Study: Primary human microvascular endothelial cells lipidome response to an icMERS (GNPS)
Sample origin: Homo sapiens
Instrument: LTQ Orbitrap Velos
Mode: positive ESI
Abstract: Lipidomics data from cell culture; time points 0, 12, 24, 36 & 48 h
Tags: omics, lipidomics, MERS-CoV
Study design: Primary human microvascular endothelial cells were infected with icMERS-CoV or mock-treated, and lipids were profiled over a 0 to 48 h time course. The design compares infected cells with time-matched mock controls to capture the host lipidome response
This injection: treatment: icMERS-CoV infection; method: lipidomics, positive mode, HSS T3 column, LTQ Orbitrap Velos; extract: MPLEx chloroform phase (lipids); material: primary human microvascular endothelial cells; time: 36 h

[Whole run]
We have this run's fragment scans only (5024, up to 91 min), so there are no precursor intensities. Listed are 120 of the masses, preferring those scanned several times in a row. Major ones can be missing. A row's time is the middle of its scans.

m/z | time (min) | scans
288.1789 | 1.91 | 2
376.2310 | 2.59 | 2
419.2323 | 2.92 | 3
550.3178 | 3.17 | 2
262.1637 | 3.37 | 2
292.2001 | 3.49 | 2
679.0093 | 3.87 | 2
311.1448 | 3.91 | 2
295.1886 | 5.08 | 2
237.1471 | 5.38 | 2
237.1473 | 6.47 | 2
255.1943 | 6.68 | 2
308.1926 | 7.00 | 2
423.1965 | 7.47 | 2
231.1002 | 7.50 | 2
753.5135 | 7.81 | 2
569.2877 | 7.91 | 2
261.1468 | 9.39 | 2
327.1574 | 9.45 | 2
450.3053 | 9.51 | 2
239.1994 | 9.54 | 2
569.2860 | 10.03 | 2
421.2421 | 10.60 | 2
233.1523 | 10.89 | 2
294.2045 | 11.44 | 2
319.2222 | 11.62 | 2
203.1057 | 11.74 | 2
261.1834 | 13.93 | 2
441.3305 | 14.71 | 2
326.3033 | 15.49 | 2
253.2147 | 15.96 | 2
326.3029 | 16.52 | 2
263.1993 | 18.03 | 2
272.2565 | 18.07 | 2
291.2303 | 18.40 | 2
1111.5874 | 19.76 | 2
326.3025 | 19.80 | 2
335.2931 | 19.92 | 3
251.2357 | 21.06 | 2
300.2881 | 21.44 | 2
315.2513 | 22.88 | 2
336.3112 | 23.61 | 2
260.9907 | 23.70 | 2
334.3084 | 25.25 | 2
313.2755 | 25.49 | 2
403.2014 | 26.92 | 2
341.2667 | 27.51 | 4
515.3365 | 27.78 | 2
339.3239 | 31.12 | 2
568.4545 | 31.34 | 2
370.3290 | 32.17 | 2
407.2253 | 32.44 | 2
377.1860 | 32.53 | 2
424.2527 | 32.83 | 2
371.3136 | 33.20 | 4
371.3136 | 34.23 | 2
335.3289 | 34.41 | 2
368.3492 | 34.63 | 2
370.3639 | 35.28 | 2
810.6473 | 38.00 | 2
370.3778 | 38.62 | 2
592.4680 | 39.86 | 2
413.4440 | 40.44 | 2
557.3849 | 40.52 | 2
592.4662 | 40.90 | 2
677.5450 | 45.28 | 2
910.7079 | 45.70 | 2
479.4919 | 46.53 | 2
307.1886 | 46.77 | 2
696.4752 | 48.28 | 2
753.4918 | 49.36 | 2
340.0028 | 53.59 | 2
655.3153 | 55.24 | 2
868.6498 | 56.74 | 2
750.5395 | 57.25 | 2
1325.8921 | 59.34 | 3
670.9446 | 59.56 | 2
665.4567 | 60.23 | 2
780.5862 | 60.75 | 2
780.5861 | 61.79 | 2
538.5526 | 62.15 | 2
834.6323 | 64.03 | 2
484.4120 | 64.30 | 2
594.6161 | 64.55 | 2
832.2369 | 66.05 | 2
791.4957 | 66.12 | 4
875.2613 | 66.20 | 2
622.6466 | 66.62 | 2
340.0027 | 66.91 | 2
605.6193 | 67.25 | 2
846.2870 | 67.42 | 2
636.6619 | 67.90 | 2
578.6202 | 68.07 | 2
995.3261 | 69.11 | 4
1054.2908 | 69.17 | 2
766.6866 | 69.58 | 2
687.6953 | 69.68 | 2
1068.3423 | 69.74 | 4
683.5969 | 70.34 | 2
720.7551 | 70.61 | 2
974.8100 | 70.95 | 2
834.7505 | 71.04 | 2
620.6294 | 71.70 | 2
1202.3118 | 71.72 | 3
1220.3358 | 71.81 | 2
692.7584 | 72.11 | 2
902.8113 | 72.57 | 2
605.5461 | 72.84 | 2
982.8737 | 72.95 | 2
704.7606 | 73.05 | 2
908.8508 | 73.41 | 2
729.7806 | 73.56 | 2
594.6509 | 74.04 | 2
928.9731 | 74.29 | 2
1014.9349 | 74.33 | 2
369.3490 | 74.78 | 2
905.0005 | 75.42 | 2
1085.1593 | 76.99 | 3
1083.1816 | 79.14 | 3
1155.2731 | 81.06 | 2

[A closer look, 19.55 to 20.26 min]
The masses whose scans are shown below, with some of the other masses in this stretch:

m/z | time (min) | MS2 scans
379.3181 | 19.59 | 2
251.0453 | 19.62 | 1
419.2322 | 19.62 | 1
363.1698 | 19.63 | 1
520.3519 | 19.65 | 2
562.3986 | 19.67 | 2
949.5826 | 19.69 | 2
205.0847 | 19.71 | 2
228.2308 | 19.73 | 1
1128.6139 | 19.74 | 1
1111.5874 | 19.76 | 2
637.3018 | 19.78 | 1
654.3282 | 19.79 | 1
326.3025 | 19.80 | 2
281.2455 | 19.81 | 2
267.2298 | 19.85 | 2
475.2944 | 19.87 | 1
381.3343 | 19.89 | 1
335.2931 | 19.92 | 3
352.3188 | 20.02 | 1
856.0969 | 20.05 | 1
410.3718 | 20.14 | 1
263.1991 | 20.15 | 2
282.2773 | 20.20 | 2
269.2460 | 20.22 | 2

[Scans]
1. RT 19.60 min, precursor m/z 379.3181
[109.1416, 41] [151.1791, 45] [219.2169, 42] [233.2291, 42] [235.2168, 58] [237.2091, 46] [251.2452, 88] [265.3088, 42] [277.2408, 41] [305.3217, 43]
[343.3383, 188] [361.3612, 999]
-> The ion is C24H43O3+. A better scan would help confirm this. Some main peaks are unassigned, so the spectrum may be mixed.

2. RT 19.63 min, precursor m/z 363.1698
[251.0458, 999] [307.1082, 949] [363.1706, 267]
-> C20H28O4P+; most likely C20H27O4P as [M+H]+. No structure assigned. Confidence 0.72.
Ranked candidates for C20H27O4P [M+H]+: bis(4-tert-butylphenyl) hydrogen phosphate, CC(C)(C)c1ccc(OP(=O)(O)Oc2ccc(C(C)(C)C)cc2)cc1 0.28 | bis(2-tert-butylphenyl) hydrogen phosphate, CC(C)(C)c1ccccc1OP(=O)(O)Oc1ccccc1C(C)(C)C 0.08 | other 0.64
Annotated peaks: 251.0458 C12H12O4P+ | 307.1082 C16H20O4P+ | 363.1706 C20H28O4P+ precursor

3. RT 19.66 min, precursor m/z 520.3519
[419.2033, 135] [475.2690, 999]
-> Best ion formula, uncertain: C30H51NO4P+. A better scan would help confirm this. Some main peaks are unassigned, so the spectrum may be mixed.

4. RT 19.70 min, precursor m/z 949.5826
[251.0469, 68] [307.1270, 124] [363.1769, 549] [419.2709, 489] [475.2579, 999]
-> Best ion formula, uncertain: C56H87O8P2+. A better scan would help confirm this. Confidence 0.71.
Ranked candidates for C28H43O4P [2M+H]+: bis(2,4-ditert-butylphenyl) hydrogen phosphate, CC(C)(C)c1ccc(OP(=O)(O)Oc2ccc(C(C)(C)C)cc2C(C)(C)C)c(C(C)(C)C)c1 0.29 | bis(2,6-ditert-butylphenyl) hydrogen phosphate, CC(C)(C)c1cccc(C(C)(C)C)c1OP(=O)(O)Oc1c(C(C)(C)C)cccc1C(C)(C)C 0.03 | other 0.68

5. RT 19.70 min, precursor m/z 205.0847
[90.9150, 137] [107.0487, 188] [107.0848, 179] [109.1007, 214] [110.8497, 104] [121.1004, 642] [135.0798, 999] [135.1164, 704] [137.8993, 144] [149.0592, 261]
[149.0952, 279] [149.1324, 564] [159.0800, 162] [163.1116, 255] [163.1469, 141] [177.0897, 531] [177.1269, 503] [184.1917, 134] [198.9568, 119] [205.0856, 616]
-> Best ion formula, uncertain: C12H13O3+. Confidence 0.71.
Annotated peaks: 107.0487 C7H7O+ | 107.0848 C8H11+ | 121.1004 C9H13+ | 135.0798 C9H11O+ | 149.0592 C9H9O2+ | 149.0952 C10H13O+ | 159.0800 C11H11O+ | 177.0897 C11H13O2+ | 205.0856 C12H13O3+ precursor

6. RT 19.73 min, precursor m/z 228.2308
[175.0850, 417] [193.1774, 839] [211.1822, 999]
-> Best ion formula, uncertain: C14H30NO+. A better scan would help confirm this. Some main peaks are unassigned, so the spectrum may be mixed.

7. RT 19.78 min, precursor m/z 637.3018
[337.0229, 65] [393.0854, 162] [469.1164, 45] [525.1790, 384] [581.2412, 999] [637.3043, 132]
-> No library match. Candidate ion formulas, none certain: C29H49O15+, score 0.52; C28H46N4NaO11+, score 0.12. Assuming C29H49O15+: fragments: 581.2412 C25H41O15+, 525.1790 C21H33O15+, 469.1164 C17H25O15+, 393.0854 C11H21O15+. Neutral losses: C4H8 to 581.2412.

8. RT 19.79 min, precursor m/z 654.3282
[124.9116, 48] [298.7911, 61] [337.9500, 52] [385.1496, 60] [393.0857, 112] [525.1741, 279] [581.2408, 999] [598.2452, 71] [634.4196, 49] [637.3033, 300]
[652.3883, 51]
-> Best ion formula, uncertain: C33H54NO8P2+. Confidence 0.58.
Ranked candidates for C33H50O8P2 [M+NH4]+: CC(C)(C)c1ccc(OP2(=O)OCC3(CO2)COP(=O)(Oc2ccc(C(C)(C)C)cc2C(C)(C)C)OC3)c(C(C)(C)C)c1 0.33 | other 0.67
Annotated peaks: 393.0857 C15H23O8P2+ | 581.2408 C29H43O8P2+ | 637.3033 C33H51O8P2+

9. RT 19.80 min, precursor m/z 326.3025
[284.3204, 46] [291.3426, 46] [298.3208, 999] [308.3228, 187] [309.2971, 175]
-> The ion is C20H40NO2+. A better scan would help confirm this. Some main peaks are unassigned, so the spectrum may be mixed.

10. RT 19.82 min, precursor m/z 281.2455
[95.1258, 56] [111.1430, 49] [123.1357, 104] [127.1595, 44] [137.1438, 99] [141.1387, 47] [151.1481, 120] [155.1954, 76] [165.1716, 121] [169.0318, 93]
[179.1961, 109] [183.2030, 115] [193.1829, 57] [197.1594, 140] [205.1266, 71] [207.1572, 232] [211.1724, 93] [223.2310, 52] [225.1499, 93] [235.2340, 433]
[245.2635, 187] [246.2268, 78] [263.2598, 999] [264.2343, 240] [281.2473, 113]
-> The ion is C18H33O2+. A better scan would help confirm this. Some main peaks are unassigned, so the spectrum may be mixed.

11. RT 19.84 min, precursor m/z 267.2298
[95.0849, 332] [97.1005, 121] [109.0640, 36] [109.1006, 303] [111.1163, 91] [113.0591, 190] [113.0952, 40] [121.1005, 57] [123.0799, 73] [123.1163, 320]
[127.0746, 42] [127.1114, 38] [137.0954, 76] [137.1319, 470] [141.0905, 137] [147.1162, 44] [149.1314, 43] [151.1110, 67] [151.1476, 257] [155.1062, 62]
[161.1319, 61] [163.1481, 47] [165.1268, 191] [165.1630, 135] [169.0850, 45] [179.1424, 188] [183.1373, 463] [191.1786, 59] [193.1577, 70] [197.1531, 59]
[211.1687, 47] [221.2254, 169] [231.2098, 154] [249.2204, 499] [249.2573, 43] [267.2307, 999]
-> C17H31O2+; most likely C17H30O2 as [M+H]+. No structure assigned. Confidence 0.75.
Ranked candidates for C17H30O2 [M+H]+: 4-dodecyl-2-methyl-2H-furan-5-one, CCCCCCCCCCCCC1=CC(C)OC1=O 0.22 | Capensifuranone, CCCC(C)CC(C)CC(C)C1OC(=O)C(C)=C1C 0.07 | 2-heptyl-4-hexyl-2H-furan-5-one, CCCCCCCC1C=C(CCCCCC)C(=O)O1 0.06 | other 0.65
Annotated peaks: 95.0849 C7H11+ | 97.1005 C7H13+ | 109.0640 C7H9O+ | 109.1006 C8H13+ | 111.1163 C8H15+ | 113.0591 C6H9O2+ | 113.0952 C7H13O+ | 121.1005 C9H13+ | 123.0799 C8H11O+ | 123.1163 C9H15+ | 127.0746 C7H11O2+ | 127.1114 C8H15O+ | 137.0954 C9H13O+ | 137.1319 C10H17+ | 141.0905 C8H13O2+ | 149.1314 C11H17+ | 151.1110 C10H15O+ | 151.1476 C11H19+ | 155.1062 C9H15O2+ | 163.1481 C12H19+ | 165.1268 C11H17O+ | 165.1630 C12H21+ | 179.1424 C12H19O+ | 183.1373 C11H19O2+ | 191.1786 C14H23+ | 193.1577 C13H21O+ | 197.1531 C12H21O2+ | 211.1687 C13H23O2+ | 221.2254 C16H29+ | 231.2098 C17H27+ | 249.2204 C17H29O+ | 267.2307 C17H31O2+ precursor

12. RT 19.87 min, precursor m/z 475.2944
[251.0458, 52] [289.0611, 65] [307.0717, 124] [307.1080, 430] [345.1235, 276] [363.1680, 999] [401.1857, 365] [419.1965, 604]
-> Best ion formula, uncertain: C28H44O4P+. Some main peaks are unassigned, so the spectrum may be mixed.

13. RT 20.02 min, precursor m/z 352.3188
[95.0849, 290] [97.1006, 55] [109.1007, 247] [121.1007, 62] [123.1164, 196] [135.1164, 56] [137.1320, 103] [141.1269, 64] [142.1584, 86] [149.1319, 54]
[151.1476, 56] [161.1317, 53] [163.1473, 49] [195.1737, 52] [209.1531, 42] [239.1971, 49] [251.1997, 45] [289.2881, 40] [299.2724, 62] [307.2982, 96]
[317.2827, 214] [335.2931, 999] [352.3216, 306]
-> The ion is C22H42NO2+. Confidence 0.99.
Annotated peaks: 95.0849 C7H11+ | 97.1006 C7H13+ | 109.1007 C8H13+ | 121.1007 C9H13+ | 123.1164 C9H15+ | 135.1164 C10H15+ | 137.1320 C10H17+ | 141.1269 C9H17O+ | 142.1584 C9H20N+ | 149.1319 C11H17+ | 151.1476 C11H19+ | 161.1317 C12H17+ | 163.1473 C12H19+ | 195.1737 C13H23O+ | 209.1531 C13H21O2+ | 251.1997 C16H27O2+ | 289.2881 C21H37+ | 299.2724 C22H35+ | 307.2982 C21H39O+ | 317.2827 C22H37O+ | 335.2931 C22H39O2+ | 352.3216 C22H42NO2+ precursor

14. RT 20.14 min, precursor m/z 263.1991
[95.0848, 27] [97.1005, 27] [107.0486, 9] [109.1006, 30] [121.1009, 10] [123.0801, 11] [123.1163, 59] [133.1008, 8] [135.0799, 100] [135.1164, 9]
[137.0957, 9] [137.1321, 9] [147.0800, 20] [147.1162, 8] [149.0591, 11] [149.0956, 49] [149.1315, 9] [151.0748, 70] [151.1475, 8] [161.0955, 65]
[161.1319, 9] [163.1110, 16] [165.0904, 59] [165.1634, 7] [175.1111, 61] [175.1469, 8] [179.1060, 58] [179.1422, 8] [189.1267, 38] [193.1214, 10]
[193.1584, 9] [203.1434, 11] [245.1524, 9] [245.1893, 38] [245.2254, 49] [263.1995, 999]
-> The ion is C17H27O2+. Confidence 0.99.
Annotated peaks: 95.0848 C7H11+ | 97.1005 C7H13+ | 107.0486 C7H7O+ | 109.1006 C8H13+ | 121.1009 C9H13+ | 123.0801 C8H11O+ | 123.1163 C9H15+ | 133.1008 C10H13+ | 135.0799 C9H11O+ | 135.1164 C10H15+ | 137.0957 C9H13O+ | 137.1321 C10H17+ | 147.0800 C10H11O+ | 147.1162 C11H15+ | 149.0591 C9H9O2+ | 149.0956 C10H13O+ | 149.1315 C11H17+ | 151.0748 C9H11O2+ | 151.1475 C11H19+ | 161.0955 C11H13O+ | 161.1319 C12H17+ | 163.1110 C11H15O+ | 165.0904 C10H13O2+ | 165.1634 C12H21+ | 175.1111 C12H15O+ | 175.1469 C13H19+ | 179.1060 C11H15O2+ | 179.1422 C12H19O+ | 189.1267 C13H17O+ | 193.1214 C12H17O2+ | 193.1584 C13H21O+ | 245.1893 C17H25O+ | 263.1995 C17H27O2+ precursor

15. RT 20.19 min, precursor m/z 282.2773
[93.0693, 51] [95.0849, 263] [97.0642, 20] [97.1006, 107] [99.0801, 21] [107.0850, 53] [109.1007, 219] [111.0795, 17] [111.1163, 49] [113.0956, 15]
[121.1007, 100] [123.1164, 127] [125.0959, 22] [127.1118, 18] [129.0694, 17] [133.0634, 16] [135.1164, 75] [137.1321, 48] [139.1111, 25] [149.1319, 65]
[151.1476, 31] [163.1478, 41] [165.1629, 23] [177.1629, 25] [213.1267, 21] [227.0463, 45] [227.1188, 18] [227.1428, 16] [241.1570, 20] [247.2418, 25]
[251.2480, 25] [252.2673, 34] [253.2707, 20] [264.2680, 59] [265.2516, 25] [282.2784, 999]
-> The ion is C18H36NO+. Confidence 0.99.
Ranked candidates for C18H35NO [M+H]+: 18-aminooctadec-9-enal, NCCCCCCCCC=CCCCCCCCC=O 0.07 | 17-aminooctadec-17-en-2-one, C=C(N)CCCCCCCCCCCCCCC(C)=O 0.06 | 2-Amino-3,14-octadecadien-1-ol, CCCC=CCCCCCCCCCC=CC(N)CO 0.04 | other 0.83
Annotated peaks: 93.0693 C7H9+ | 95.0849 C7H11+ | 97.0642 C6H9O+ | 97.1006 C7H13+ | 99.0801 C6H11O+ | 107.0850 C8H11+ | 109.1007 C8H13+ | 111.0795 C7H11O+ | 111.1163 C8H15+ | 113.0956 C7H13O+ | 121.1007 C9H13+ | 123.1164 C9H15+ | 125.0959 C8H13O+ | 127.1118 C8H15O+ | 135.1164 C10H15+ | 137.1321 C10H17+ | 139.1111 C9H15O+ | 149.1319 C11H17+ | 151.1476 C11H19+ | 165.1629 C12H21+ | 247.2418 C18H31+ | 252.2673 C17H34N+ | 264.2680 C18H34N+ | 265.2516 C18H33O+ | 282.2784 C18H36NO+ precursor

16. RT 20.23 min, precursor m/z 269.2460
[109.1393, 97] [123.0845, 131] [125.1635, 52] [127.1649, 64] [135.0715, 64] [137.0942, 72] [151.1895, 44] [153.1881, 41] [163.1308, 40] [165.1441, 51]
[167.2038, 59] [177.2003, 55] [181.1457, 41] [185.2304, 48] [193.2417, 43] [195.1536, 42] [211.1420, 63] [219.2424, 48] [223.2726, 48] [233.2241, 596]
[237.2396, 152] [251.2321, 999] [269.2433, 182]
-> C17H33O2+; most likely C17H32O2 as [M+H]+. No structure assigned.

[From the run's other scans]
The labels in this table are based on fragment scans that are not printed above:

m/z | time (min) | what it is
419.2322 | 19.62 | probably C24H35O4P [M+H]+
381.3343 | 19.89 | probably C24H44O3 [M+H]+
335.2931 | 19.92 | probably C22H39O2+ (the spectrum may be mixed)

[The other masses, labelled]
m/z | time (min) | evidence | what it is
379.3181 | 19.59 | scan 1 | probably C24H43O3+ (the spectrum may be mixed)
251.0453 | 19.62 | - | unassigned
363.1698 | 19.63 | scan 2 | probably C20H27O4P [M+H]+
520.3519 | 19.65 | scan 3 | tentatively C30H51NO4P+ (the spectrum may be mixed)
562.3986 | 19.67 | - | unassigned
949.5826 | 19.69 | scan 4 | tentatively C56H87O8P2+
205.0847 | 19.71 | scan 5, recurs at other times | tentatively C12H13O3+ (perhaps background, or a peak's tail)
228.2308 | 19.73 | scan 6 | tentatively C14H30NO+ (the spectrum may be mixed)
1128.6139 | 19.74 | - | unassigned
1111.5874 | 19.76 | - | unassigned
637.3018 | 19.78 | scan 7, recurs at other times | unassigned (perhaps background, or a peak's tail)
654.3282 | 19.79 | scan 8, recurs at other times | tentatively C33H54NO8P2+ (perhaps background, or a peak's tail)
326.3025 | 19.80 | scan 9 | probably C20H40NO2+ (the spectrum may be mixed)
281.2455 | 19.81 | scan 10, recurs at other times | probably C18H33O2+ (the spectrum may be mixed) (perhaps background, or a peak's tail)
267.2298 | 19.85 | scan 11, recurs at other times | probably C17H30O2 [M+H]+ (perhaps background, or a peak's tail)
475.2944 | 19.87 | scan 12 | tentatively C28H44O4P+ (the spectrum may be mixed)
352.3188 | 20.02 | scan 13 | C22H42NO2+
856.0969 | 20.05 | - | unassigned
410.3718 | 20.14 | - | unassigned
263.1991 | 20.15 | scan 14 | C17H27O2+
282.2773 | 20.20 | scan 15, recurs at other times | C18H36NO+ (perhaps background, or a peak's tail)
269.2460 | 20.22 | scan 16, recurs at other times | probably C17H32O2 [M+H]+ (perhaps background, or a peak's tail)